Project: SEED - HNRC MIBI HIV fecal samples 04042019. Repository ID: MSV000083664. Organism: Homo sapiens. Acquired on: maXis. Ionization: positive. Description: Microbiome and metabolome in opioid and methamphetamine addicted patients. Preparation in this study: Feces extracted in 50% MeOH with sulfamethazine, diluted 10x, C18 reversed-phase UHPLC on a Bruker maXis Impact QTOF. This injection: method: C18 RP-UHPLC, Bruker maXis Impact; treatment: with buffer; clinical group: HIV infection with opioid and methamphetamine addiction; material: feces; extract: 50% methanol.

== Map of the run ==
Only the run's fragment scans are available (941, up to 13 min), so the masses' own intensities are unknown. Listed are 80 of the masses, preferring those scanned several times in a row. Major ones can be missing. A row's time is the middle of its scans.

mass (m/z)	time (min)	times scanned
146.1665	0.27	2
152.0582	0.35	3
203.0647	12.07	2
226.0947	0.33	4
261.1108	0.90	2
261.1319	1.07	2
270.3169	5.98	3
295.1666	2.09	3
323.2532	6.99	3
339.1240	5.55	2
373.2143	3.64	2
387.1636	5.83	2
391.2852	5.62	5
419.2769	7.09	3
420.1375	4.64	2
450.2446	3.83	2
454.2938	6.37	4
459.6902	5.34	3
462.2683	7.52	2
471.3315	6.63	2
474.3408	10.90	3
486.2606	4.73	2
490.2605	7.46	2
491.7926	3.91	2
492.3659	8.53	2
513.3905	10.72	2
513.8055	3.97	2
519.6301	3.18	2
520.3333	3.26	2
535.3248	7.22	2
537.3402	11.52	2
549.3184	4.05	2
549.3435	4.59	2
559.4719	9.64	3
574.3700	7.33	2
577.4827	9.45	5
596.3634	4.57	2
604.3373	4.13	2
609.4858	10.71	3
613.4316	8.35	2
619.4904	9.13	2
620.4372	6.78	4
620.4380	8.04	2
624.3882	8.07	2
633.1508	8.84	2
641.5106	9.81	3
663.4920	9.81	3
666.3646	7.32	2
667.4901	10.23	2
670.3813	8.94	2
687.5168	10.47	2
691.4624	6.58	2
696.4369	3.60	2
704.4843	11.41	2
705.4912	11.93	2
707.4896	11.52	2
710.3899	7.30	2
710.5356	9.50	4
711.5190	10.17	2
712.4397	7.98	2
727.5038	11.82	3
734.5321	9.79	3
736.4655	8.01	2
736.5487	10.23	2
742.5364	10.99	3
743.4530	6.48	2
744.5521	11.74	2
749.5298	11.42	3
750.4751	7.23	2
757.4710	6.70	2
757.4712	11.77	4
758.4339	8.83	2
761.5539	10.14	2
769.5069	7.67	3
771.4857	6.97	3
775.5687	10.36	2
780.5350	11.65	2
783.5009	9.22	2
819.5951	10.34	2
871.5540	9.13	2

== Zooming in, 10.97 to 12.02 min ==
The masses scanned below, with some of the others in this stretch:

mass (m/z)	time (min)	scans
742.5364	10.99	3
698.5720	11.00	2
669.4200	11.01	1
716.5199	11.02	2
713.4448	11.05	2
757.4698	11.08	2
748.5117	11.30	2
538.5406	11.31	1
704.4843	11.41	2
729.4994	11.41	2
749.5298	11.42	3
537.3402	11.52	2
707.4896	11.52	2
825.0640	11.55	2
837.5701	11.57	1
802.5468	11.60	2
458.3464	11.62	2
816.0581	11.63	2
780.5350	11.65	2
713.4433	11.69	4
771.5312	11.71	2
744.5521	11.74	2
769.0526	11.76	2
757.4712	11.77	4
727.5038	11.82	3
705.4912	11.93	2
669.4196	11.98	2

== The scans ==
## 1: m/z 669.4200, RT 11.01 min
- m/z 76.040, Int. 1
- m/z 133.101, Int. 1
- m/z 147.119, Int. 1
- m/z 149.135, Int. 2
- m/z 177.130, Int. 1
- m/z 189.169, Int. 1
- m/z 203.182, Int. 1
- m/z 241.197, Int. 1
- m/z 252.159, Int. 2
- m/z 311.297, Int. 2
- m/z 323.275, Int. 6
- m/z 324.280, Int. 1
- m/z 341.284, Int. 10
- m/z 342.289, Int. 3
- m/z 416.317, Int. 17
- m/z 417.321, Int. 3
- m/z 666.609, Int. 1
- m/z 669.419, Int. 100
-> Fragments with one fitting formula: 149.135 C11H17+, 147.119 C11H15+, 76.040 C2H6NO2+.

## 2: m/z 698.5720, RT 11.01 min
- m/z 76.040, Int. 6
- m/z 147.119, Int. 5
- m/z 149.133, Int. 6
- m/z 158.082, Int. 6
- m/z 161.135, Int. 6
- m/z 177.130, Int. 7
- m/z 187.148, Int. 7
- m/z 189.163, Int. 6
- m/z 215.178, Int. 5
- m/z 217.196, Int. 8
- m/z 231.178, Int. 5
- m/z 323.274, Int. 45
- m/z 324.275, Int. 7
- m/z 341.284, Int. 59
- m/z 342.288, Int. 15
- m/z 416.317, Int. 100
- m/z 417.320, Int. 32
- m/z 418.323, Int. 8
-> Tentatively CCCCCCCCC=CCCCCCCCC(=O)OC1CCC2(C)C(CCC3C2CCC2(C)C(C(C)CCC(=O)NCC(=O)O)CCC32)C1 or a related isomer (C44H75NO5, [M+H]+). Class: Steroids and steroid derivatives.
Annotated peaks:
- 416.317: C26H42NO3+
- 341.284: C24H37O+
- 323.274: C24H35+
- 217.196: C16H25+
- 187.148: C14H19+
- 177.130: C12H17O+
- 158.082: C7H12NO3+
- 149.133: C11H17+
- 76.040: C2H6NO2+

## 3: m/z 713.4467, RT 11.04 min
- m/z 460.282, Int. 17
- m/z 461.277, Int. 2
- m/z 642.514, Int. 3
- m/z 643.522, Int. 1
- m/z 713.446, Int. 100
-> Ion C37H62N4NaO8+, likely [M+Na]+ of C37H62N4O8; structure open. This scan alone may not settle the call.
Ranked candidates for C37H62N4O8 [M+Na]+:
- Veraguamide G, C=CCCCC1OC(=O)C(C(C)C)N(C)C(=O)C2CCCN2C(=O)C(C(C)CC)OC(=O)C(C(C)C)N(C)C(=O)C(C(C)C)N=C(O)C1C, p=0.42
- none of these, p=0.58

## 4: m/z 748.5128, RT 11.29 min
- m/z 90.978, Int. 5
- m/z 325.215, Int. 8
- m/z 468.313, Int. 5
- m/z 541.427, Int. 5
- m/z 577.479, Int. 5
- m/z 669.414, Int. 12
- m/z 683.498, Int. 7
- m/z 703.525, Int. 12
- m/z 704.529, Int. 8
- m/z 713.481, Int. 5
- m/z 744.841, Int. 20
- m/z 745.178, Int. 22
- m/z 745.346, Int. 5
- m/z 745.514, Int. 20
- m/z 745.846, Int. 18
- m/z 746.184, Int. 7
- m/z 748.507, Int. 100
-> Neutral losses: H2O + NH3 to 713.481, CO2 to 704.529.

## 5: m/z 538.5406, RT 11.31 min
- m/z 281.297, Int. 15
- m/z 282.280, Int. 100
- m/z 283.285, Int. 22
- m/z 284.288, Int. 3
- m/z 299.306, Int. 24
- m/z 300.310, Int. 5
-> Tentatively N-[2-(hexadecanoylamino)ethyl]hexadecanamide, CCCCCCCCCCCCCCCC(=O)NCCNC(=O)CCCCCCCCCCCCCCC or a related isomer (C34H68N2O2, [M+H]+). What was isolated is the M+1 isotope of that ion.

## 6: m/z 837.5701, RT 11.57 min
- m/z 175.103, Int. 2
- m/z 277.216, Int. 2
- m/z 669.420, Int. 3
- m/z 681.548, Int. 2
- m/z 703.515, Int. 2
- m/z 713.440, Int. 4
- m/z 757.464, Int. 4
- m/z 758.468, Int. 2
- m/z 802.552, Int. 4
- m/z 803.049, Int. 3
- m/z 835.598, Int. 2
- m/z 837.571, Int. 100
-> Tentative composition C42H81N2O14+. Another ion of the same compound would help confirm this.

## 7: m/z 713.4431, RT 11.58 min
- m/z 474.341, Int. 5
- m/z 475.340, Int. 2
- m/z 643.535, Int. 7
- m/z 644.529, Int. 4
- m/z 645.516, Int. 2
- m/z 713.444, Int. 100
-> Tentative composition C36H66NaO12+. Another ion of the same compound would help confirm this.

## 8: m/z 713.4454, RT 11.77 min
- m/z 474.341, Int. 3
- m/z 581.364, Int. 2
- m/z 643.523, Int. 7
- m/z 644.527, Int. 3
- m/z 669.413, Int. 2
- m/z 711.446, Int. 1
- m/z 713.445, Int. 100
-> Tentative composition C36H66NaO12+. Another ion of the same compound would help confirm this.

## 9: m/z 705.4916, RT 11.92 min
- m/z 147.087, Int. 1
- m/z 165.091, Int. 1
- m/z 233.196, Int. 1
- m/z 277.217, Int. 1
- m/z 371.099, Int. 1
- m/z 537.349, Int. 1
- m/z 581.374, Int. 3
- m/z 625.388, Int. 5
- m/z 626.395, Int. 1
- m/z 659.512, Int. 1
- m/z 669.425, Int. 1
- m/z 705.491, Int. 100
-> Tentative composition C36H69N2O11+. Another ion of the same compound would help confirm this.

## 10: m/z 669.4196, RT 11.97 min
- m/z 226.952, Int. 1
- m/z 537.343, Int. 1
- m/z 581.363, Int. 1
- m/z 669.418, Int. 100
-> Ion formula C34H62NaO11+; adduct and structure open. Another ion of the same compound would help confirm this.

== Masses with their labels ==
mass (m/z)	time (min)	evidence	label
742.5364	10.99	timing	probably [M+2Na-H]+ of the molecule that gives 698.5720 (C44H75NO5)
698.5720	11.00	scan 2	tentatively CCCCCCCCC=CCCCCCCCC(=O)OC1CCC2(C)C(CCC3C2CCC2(C)C(C(C)CCC(=O)NCC(=O)O)CCC32)C1 or an isomer, C44H75NO5 [M+H]+
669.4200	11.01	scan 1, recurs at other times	not assigned (perhaps background, or a peak's tail)
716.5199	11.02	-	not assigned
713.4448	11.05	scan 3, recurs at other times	probably C37H62N4O8 [M+Na]+ (perhaps background, or a peak's tail)
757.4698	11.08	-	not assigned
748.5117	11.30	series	likely an ethoxylated polymer, in a series 44.026 Da apart in neutral mass
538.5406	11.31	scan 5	perhaps an isotope peak of C34H69N2O2+
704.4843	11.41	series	likely an ethoxylated polymer, in a series 44.026 Da apart in neutral mass
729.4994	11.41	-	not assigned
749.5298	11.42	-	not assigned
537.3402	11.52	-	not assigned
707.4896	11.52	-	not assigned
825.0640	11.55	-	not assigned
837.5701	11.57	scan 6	tentatively C42H81N2O14+
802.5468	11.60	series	likely an ethoxylated polymer, in a series 44.026 Da apart in neutral mass
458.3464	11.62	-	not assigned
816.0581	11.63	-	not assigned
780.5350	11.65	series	likely an ethoxylated polymer, in a series 44.026 Da apart in neutral mass
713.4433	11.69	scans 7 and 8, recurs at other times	tentatively C36H66NaO12+ (perhaps background, or a peak's tail)
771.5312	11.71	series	likely an ethoxylated polymer, in a series 44.026 Da apart in neutral mass
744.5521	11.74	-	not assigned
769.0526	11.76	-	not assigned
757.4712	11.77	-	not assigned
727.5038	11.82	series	likely an ethoxylated polymer, in a series 44.026 Da apart in neutral mass
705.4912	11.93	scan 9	tentatively C36H69N2O11+
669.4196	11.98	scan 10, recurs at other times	probably C34H62NaO11+ (perhaps background, or a peak's tail)

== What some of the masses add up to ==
- At 11.00 min, 2 masses probably come from one molecule, tentatively CCCCCCCCC=CCCCCCCCC(=O)OC1CCC2(C)C(CCC3C2CCC2(C)C(C(C)CCC(=O)NCC(=O)O)CCC32)C1 or an isomer (C44H75NO5): 698.5720 [M+H]+ and 742.5364 [M+2Na-H]+.